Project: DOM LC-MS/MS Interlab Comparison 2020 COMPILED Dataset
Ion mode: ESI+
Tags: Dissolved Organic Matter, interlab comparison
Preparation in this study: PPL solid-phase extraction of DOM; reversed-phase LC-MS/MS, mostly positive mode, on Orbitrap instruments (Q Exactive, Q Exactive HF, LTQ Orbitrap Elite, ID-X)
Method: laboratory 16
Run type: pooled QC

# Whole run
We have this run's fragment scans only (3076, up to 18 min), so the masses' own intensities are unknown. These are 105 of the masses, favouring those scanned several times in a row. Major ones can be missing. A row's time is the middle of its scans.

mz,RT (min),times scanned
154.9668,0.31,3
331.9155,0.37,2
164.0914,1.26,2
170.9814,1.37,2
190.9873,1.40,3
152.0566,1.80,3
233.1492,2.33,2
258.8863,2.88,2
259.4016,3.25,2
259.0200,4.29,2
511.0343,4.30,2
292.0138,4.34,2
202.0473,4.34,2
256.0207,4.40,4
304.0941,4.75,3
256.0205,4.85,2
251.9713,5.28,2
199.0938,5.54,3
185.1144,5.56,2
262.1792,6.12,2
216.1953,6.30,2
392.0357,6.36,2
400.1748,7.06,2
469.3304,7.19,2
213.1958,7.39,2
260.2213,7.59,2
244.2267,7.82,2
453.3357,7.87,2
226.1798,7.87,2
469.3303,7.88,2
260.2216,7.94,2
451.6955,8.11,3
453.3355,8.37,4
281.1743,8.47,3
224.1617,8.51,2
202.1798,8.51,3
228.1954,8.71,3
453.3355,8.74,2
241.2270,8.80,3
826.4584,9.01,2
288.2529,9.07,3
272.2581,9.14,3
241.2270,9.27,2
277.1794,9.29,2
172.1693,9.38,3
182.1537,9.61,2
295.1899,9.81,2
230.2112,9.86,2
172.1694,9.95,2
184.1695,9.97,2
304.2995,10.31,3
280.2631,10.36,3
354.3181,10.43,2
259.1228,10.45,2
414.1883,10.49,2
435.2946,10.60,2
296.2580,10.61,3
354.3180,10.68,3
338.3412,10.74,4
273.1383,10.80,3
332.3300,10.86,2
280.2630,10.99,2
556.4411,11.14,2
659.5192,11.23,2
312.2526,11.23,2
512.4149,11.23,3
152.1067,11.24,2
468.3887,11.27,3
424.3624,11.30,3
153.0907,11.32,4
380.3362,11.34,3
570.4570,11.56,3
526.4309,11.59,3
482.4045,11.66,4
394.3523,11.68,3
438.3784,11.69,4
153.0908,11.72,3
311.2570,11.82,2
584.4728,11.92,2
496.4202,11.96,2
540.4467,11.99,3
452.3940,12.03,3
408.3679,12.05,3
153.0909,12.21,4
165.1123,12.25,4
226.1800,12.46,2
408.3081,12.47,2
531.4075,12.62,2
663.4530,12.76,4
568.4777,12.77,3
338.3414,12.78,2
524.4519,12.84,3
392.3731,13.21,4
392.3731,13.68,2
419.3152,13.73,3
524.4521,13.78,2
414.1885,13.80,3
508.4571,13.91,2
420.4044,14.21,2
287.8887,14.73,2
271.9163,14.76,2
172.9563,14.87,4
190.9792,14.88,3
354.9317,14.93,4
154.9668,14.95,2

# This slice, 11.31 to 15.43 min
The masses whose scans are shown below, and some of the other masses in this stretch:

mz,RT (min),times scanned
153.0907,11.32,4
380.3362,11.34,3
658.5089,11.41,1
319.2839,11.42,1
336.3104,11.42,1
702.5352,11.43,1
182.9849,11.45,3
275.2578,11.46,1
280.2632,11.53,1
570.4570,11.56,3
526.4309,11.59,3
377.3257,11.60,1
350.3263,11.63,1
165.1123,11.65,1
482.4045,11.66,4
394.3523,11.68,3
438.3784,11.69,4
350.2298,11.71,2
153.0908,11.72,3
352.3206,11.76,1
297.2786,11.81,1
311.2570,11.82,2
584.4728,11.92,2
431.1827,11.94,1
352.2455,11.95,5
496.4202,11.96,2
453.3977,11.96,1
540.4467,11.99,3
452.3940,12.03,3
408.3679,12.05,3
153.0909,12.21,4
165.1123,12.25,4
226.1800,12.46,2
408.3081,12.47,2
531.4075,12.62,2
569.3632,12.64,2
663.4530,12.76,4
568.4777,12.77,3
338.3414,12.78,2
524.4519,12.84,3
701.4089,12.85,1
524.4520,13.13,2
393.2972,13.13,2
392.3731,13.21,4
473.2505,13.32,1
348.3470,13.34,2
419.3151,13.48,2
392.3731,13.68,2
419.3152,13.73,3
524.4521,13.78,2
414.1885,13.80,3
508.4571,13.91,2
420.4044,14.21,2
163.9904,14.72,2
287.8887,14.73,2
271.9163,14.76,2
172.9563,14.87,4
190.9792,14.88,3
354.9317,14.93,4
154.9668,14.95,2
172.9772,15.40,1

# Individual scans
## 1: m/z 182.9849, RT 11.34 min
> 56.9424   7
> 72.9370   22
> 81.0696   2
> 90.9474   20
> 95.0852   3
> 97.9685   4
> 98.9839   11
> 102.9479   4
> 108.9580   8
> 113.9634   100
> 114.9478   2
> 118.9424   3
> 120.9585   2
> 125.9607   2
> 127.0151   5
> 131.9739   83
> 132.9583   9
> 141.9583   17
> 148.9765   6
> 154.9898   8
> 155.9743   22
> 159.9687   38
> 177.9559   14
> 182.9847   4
Reads as inorganic or metal-containing ion. Confidence 0.80.

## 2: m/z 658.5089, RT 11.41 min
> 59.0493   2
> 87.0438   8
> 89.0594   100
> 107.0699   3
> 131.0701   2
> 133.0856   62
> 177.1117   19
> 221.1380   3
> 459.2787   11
Ion C33H72NO11+, likely [M+NH4]+ of C33H68O11; structure open. Confidence 0.78.
Possible structures for C33H68O11 [M+NH4]+ (probability):
C13-Alcohol-10-ethoxylate, CCCCCCCCCCCCCOCCOCCOCCOCCOCCOCCOCCOCCOCCOCCO 23%
CCCCCCCCCCCC(C)OCCOCCOCCOCCOCCOCCOCCOCCOCCOCCO 20%
CC(C)CCCCCCCCCCOCCOCCOCCOCCOCCOCCOCCOCCOCCOCCO 5%
none of these 52%
Peak formulas, by exact mass:
87.0438 C4H7O2+
89.0594 C4H9O2+
133.0856 C6H13O3+
177.1117 C8H17O4+
459.2787 C20H43O11+

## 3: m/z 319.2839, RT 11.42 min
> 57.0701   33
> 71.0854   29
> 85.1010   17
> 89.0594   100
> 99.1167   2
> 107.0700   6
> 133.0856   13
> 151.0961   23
Neutral formula C18H38O4 ([M+H]+); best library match Triethylene Glycol Monododecyl Ether, SMILES C(CCC)CCCCCCCCOCCOCCOCCO. Chain, branch and double-bond positions are not determined.
Peak formulas, by exact mass:
57.0701 C4H9+
71.0854 C5H11+
85.1010 C6H13+
99.1167 C7H15+
107.0700 C4H11O3+
151.0961 C6H15O4+

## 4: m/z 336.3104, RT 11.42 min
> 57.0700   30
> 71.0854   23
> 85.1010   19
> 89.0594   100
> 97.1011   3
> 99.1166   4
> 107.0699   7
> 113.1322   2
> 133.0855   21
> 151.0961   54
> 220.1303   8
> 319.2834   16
Appears at about the same time as scan 3, and together they fit one molecule, C18H38O4, as [M+H]+ there and [M+NH4]+ here. [M+NH4]+ of C18H38O4; a weak lead is Triethylene Glycol Monododecyl Ether, CCCCCCCCCCCCOCCOCCOCCO or something close to it. Confidence 0.68.
Peak formulas, by exact mass:
57.0700 C4H9+
71.0854 C5H11+
85.1010 C6H13+
107.0699 C4H11O3+
151.0961 C6H15O4+
319.2834 C18H39O4+

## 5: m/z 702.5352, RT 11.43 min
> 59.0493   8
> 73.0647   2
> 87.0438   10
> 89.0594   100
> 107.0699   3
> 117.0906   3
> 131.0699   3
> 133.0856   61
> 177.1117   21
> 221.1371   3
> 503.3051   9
Best ion formula, uncertain: C35H76NO12+. Confidence 0.58.
Possible structures for C35H72O12 [M+NH4]+ (probability):
CCCCCCCCCCCCCOCCOCCOCCOCCOCCOCCOCCOCCOCCOCCOCCO 41%
none of these 59%
Peak formulas, by exact mass:
59.0493 C3H7O+
87.0438 C4H7O2+
89.0594 C4H9O2+
133.0856 C6H13O3+
177.1117 C8H17O4+
503.3051 C22H47O12+

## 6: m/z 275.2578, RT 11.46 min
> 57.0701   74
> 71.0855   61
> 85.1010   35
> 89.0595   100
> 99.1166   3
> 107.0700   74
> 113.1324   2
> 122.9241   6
Likely 2-(2-dodecoxyethoxy)ethanol, CCCCCCCCCCCCOCCOCCO or a close isomer (C16H34O3, [M+H]+). Confidence 0.77.
Peak formulas, by exact mass:
57.0701 C4H9+
71.0855 C5H11+
85.1010 C6H13+
107.0700 C4H11O3+

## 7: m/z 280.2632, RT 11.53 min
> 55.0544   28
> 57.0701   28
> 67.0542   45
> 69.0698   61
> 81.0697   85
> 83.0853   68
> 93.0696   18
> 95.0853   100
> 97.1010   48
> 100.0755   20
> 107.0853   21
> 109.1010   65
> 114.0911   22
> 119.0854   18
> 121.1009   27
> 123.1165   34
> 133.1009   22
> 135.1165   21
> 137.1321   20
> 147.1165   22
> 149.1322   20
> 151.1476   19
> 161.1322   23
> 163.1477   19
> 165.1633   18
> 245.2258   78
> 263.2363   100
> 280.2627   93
Tentatively the lipid FA 18:2 amide (C18H33NO, [M+H]+). Confidence 0.66.
Peak formulas, by exact mass:
55.0544 C4H7+
57.0701 C4H9+
67.0542 C5H7+
69.0698 C5H9+
81.0697 C6H9+
83.0853 C6H11+
93.0696 C7H9+
95.0853 C7H11+
97.1010 C7H13+
100.0755 C5H10NO+
107.0853 C8H11+
109.1010 C8H13+
114.0911 C6H12NO+
119.0854 C9H11+
121.1009 C9H13+
123.1165 C9H15+
133.1009 C10H13+
135.1165 C10H15+
137.1321 C10H17+
147.1165 C11H15+
149.1322 C11H17+
151.1476 C11H19+
163.1477 C12H19+
165.1633 C12H21+
245.2258 C18H29+
263.2363 C18H31O+
280.2627 C18H34NO+ (precursor)

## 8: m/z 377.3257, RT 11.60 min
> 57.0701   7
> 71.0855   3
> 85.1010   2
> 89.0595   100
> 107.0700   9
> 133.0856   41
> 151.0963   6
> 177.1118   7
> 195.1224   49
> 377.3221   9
[M+H]+ of C21H44O5; a weak lead is 2-[2-[2-(2-tridecoxyethoxy)ethoxy]ethoxy]ethanol, CCCCCCCCCCCCCOCCOCCOCCOCCO or something close to it. Confidence 0.58.
Peak formulas, by exact mass:
57.0701 C4H9+
107.0700 C4H11O3+
151.0963 C6H15O4+
195.1224 C8H19O5+
377.3221 C21H45O5+ (precursor)

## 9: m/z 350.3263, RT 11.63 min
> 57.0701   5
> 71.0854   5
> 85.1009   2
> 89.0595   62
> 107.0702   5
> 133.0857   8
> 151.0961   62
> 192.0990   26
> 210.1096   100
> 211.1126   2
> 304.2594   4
Composition C19H44NO4+; not identified further.

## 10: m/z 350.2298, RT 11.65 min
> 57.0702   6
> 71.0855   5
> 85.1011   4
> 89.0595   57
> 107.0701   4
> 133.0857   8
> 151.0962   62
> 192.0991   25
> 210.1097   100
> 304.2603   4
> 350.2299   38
Ion C18H33NNaO4+, likely [M+Na]+ of C18H33NO4; structure open. Confidence 0.74.
Peak formulas, by exact mass:
57.0702 C4H9+
71.0855 C5H11+
107.0701 C4H11O3+
151.0962 C6H15O4+
192.0991 C9H15NNaO2+
210.1097 C9H17NNaO3+
350.2299 C18H33NNaO4+ (precursor)

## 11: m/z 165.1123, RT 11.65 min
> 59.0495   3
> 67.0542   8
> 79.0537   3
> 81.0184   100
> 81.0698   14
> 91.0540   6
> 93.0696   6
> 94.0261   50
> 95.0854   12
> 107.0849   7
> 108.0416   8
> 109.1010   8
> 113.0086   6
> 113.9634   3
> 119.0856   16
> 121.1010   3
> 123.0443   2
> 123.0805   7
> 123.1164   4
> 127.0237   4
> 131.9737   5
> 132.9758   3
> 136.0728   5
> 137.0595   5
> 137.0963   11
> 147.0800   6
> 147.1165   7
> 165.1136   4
Tentative formulas, best first: C7H17O4+ 0.45. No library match.

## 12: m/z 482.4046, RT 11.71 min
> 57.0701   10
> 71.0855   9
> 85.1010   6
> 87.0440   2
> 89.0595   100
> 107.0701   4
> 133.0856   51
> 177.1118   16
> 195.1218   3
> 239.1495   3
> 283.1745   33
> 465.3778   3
Ion C25H56NO7+, likely [M+NH4]+ of C25H52O7; structure open. Confidence 0.88. Likely class: Organooxygen compounds.
Possible structures for C25H52O7 [M+NH4]+ (probability):
CCCCCCCCCCCCCOCCOCCOCCOCCOCCOCCO 27%
CCCCCCCCCCCC(C)OCCOCCOCCOCCOCCOCCO (in silico) 8%
none of these 65%
Peak formulas, by exact mass:
57.0701 C4H9+
71.0855 C5H11+
85.1010 C6H13+
283.1745 C12H27O7+

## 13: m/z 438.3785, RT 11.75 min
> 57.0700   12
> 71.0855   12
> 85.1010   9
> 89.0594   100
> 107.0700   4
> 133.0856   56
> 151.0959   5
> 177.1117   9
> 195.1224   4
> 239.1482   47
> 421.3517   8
Ion C23H52NO6+, likely [M+NH4]+ of C23H48O6; structure open. Confidence 0.89.
Possible structures for C23H48O6 [M+NH4]+ (probability):
2-[2-[2-[2-(2-tridecoxyethoxy)ethoxy]ethoxy]ethoxy]ethanol, CCCCCCCCCCCCCOCCOCCOCCOCCOCCO 13%
CCCCCCCCCCCC(C)OCCOCCOCCOCCOCCO (in silico) 8%
CCCCCCCC(CCCCC)OCCOCCOCCOCCOCCO 3%
none of these 76%
Peak formulas, by exact mass:
57.0700 C4H9+
71.0855 C5H11+
85.1010 C6H13+
151.0959 C6H15O4+
239.1482 C10H23O6+
421.3517 C23H49O6+

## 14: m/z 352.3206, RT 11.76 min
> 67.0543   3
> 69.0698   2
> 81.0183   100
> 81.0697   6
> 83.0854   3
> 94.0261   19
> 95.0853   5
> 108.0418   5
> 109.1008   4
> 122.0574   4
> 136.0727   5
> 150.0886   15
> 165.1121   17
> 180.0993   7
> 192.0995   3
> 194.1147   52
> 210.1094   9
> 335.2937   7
Composition C22H42NO2+; not identified further. A better scan would help confirm this. Some main peaks are unassigned, so the spectrum may be mixed.

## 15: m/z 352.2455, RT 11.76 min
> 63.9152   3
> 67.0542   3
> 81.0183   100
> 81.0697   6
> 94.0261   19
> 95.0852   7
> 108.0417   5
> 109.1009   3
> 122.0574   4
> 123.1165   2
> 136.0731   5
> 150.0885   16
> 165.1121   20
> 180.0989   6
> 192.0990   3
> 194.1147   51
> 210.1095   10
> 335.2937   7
Ion C18H35NNaO4+, likely [M+Na]+ of C18H35NO4; structure open. Confidence 0.77.
Possible structures for C18H35NO4 [M+Na]+ (probability):
CCCCCCCCC1OOC(CCCCCCCC(N)=O)O1 (in silico) 19%
none of these 81%
Peak formulas, by exact mass:
81.0697 C6H9+
94.0261 C3H5NNaO+
95.0852 C7H11+
108.0417 C4H7NNaO+
136.0731 C6H11NNaO+
150.0885 C7H13NNaO+
165.1121 C7H17O4+
180.0989 C8H15NNaO2+
194.1147 C9H17NNaO2+
210.1095 C9H17NNaO3+

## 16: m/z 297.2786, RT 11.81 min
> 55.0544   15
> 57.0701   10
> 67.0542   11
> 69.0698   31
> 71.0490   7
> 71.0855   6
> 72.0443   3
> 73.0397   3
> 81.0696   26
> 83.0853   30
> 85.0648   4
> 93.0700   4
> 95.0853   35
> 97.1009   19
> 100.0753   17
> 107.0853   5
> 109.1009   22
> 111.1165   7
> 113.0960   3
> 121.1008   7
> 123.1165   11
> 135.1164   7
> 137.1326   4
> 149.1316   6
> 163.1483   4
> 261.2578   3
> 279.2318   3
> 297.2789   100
Tentatively the lipid FA 18:1 methyl ester (C19H36O2, [M+H]+). Confidence 0.61.
Peak formulas, by exact mass:
55.0544 C4H7+
57.0701 C4H9+
67.0542 C5H7+
69.0698 C5H9+
71.0490 C4H7O+
71.0855 C5H11+
81.0696 C6H9+
83.0853 C6H11+
85.0648 C5H9O+
93.0700 C7H9+
95.0853 C7H11+
97.1009 C7H13+
107.0853 C8H11+
109.1009 C8H13+
111.1165 C8H15+
113.0960 C7H13O+
121.1008 C9H13+
123.1165 C9H15+
135.1164 C10H15+
137.1326 C10H17+
149.1316 C11H17+
163.1483 C12H19+
261.2578 C19H33+
297.2789 C19H37O2+ (precursor)

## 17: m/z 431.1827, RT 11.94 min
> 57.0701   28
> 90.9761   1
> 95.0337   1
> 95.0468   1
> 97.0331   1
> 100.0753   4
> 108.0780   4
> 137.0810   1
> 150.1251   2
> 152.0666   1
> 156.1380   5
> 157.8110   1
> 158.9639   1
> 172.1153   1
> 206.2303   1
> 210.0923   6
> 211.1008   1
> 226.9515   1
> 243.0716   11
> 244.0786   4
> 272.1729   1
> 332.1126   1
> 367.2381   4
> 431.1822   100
Best ion formula, uncertain: C18H36N2NaO2S3+. Confidence 0.64.
Possible structures for C18H36N2O2S3 [M+Na]+ (probability):
S-(dibutylcarbamoyldisulfanyl) N,N-dibutylcarbamothioate, CCCCN(CCCC)C(=O)SSSC(=O)N(CCCC)CCCC 31%
CC(C)CN(CC(C)C)C(=O)SSSC(=O)N(CC(C)C)CC(C)C (in silico) 5%
none of these 64%
Peak formulas, by exact mass:
57.0701 C4H9+
100.0753 C5H10NO+
108.0780 C5H11NNa+
150.1251 C8H17NNa+
156.1380 C9H18NO+
210.0923 C9H17NNaOS+
244.0786 C9H19NNaOS2+
367.2381 C18H36N2NaO2S+
431.1822 C18H36N2NaO2S3+ (precursor)

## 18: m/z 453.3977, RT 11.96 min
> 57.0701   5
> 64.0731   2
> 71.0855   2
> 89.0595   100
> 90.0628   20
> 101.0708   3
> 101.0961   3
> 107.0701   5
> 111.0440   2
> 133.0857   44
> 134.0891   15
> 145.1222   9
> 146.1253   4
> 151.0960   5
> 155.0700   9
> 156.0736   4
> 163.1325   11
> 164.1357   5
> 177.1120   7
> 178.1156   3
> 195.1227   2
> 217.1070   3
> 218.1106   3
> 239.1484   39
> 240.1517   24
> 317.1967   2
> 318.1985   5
Ion C24H54NO6+, likely [M+NH4]+ of C24H50O6; structure open. The selected precursor is its M+1 isotope peak. Confidence 0.70.

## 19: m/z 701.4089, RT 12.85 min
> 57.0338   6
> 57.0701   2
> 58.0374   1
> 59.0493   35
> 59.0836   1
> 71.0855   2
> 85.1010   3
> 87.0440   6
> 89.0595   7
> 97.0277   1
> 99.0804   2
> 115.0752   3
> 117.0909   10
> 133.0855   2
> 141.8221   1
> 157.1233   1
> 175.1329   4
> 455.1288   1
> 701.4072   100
Tentatively Tris(2,4-di-tert-butylphenyl)phosphate, CC(C)(C)c1ccc(OP(=O)(Oc2ccc(C(C)(C)C)cc2C(C)(C)C)Oc2ccc(C(C)(C)C)cc2C(C)(C)C)c(C(C)(C)C)c1 (C42H63O4P, [M+K]+). Another ion of the same compound would help confirm this. Confidence 0.69.
Peak formulas, by exact mass:
57.0338 C3H5O+
57.0701 C4H9+
59.0493 C3H7O+
71.0855 C5H11+
85.1010 C6H13+
99.0804 C6H11O+
701.4072 C42H63KO4P+ (precursor)

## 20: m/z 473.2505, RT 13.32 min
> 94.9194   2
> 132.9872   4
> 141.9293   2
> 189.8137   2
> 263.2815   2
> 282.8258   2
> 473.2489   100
Composition C22H42KO8+; not identified further. Another ion of the same compound would help confirm this.

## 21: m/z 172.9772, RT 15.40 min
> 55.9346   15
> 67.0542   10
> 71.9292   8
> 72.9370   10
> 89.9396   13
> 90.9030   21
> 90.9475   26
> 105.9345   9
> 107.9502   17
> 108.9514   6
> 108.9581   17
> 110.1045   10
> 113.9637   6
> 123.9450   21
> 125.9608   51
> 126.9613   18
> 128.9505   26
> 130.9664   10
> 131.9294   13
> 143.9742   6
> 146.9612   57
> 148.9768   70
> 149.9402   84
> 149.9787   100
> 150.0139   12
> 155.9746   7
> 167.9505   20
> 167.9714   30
Reads as inorganic or metal-containing ion. Confidence 0.80.

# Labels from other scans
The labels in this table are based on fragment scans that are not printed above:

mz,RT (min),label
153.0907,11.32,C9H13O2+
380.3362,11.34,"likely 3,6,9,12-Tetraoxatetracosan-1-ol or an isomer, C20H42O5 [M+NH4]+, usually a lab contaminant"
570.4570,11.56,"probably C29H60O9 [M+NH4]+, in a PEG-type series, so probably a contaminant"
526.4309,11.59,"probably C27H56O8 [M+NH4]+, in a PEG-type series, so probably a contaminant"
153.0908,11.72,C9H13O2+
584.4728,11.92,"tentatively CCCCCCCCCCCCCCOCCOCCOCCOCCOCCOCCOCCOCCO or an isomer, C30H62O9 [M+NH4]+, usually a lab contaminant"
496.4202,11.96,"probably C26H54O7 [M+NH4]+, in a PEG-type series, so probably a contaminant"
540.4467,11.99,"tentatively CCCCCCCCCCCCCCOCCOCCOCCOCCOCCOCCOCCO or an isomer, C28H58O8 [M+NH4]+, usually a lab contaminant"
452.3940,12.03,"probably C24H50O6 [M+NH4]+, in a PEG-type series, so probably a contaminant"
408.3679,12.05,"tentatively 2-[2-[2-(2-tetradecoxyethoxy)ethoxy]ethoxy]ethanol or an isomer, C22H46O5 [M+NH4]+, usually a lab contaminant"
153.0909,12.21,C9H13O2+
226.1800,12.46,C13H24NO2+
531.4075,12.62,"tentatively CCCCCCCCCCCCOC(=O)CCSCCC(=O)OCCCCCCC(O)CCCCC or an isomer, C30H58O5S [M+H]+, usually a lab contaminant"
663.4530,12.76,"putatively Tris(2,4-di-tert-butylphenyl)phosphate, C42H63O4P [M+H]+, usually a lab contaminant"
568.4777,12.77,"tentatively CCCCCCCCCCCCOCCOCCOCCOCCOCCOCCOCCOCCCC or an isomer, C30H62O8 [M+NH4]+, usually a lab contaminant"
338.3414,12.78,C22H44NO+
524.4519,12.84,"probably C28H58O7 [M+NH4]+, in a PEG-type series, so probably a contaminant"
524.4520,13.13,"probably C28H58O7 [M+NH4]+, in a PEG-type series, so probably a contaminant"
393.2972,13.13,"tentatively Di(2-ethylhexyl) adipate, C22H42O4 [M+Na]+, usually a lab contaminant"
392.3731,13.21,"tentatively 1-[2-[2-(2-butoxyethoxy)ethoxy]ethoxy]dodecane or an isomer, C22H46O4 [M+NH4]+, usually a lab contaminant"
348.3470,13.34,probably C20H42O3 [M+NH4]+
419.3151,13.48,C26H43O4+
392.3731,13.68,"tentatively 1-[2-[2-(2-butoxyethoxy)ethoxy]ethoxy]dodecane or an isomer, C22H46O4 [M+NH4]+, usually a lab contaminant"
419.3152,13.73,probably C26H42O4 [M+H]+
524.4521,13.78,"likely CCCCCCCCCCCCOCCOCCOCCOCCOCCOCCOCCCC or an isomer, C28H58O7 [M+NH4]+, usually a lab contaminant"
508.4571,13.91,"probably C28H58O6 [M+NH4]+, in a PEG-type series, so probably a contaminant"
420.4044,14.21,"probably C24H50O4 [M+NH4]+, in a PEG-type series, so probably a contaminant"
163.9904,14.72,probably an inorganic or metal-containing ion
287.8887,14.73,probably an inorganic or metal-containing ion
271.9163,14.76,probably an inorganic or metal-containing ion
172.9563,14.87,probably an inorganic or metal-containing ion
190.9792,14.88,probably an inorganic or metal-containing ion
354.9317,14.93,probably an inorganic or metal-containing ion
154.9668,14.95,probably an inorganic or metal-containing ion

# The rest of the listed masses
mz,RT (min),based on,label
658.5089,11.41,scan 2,probably C33H68O11 [M+NH4]+
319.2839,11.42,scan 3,"putatively Triethylene Glycol Monododecyl Ether or an isomer, C18H38O4 [M+H]+, usually a lab contaminant"
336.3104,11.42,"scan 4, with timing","probably [M+NH4]+ of the molecule that gives 319.2839 (putatively Triethylene Glycol Monododecyl Ether or an isomer), usually a lab contaminant"
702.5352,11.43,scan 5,tentatively C35H76NO12+
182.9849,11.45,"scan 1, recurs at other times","probably an inorganic or metal-containing ion (perhaps background, or a peak's tail)"
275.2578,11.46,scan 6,"likely 2-(2-dodecoxyethoxy)ethanol or an isomer, C16H34O3 [M+H]+, usually a lab contaminant"
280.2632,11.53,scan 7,"tentatively FA 18:2 amide, C18H33NO [M+H]+"
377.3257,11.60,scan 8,"tentatively 2-[2-[2-(2-tridecoxyethoxy)ethoxy]ethoxy]ethanol or an isomer, C21H44O5 [M+H]+, usually a lab contaminant"
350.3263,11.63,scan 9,"probably C19H44NO4+, in a PEG-type series, so probably a contaminant"
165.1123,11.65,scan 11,unlabelled
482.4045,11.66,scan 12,"probably C25H52O7 [M+NH4]+, in a PEG-type series, so probably a contaminant"
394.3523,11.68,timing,"probably [M+NH4]+ of the molecule that gives 377.3257 (C21H44O5), usually a lab contaminant"
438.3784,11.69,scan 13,"probably C23H48O6 [M+NH4]+, in a PEG-type series, so probably a contaminant"
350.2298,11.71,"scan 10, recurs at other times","probably C18H33NO4 [M+Na]+ (perhaps background, or a peak's tail)"
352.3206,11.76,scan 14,probably C22H42NO2+ (the spectrum may be mixed)
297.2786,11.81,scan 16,"tentatively FA 18:1 methyl ester, C19H36O2 [M+H]+"
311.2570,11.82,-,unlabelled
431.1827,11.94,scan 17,tentatively C18H36N2NaO2S3+
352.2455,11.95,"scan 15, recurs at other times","probably C18H35NO4 [M+Na]+ (perhaps background, or a peak's tail)"
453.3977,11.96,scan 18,perhaps an isotope peak of C24H54NO6+
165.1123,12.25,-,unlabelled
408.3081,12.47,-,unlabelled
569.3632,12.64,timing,"probably [M+K]+ of the molecule that gives 531.4075 (tentatively CCCCCCCCCCCCOC(=O)CCSCCC(=O)OCCCCCCC(O)CCCCC or an isomer), usually a lab contaminant"
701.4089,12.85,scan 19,"tentatively Tris(2,4-di-tert-butylphenyl)phosphate, C42H63O4P [M+K]+, usually a lab contaminant"
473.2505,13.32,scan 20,probably C22H42KO8+
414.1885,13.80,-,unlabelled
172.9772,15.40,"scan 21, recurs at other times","probably an inorganic or metal-containing ion (perhaps background, or a peak's tail)"

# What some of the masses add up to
- At 11.42 min, 2 masses probably come from one molecule, putatively Triethylene Glycol Monododecyl Ether or an isomer (C18H38O4), usually a lab contaminant: 319.2839 [M+H]+ and 336.3104 [M+NH4]+.
- At 11.60 min, 2 masses probably come from one molecule, tentatively 2-[2-[2-(2-tridecoxyethoxy)ethoxy]ethoxy]ethanol or an isomer (C21H44O5), usually a lab contaminant: 377.3257 [M+H]+ and 394.3523 [M+NH4]+.
- At 12.62 min, 2 masses probably come from one molecule, tentatively CCCCCCCCCCCCOC(=O)CCSCCC(=O)OCCCCCCC(O)CCCCC or an isomer (C30H58O5S), usually a lab contaminant: 531.4075 [M+H]+ and 569.3632 [M+K]+.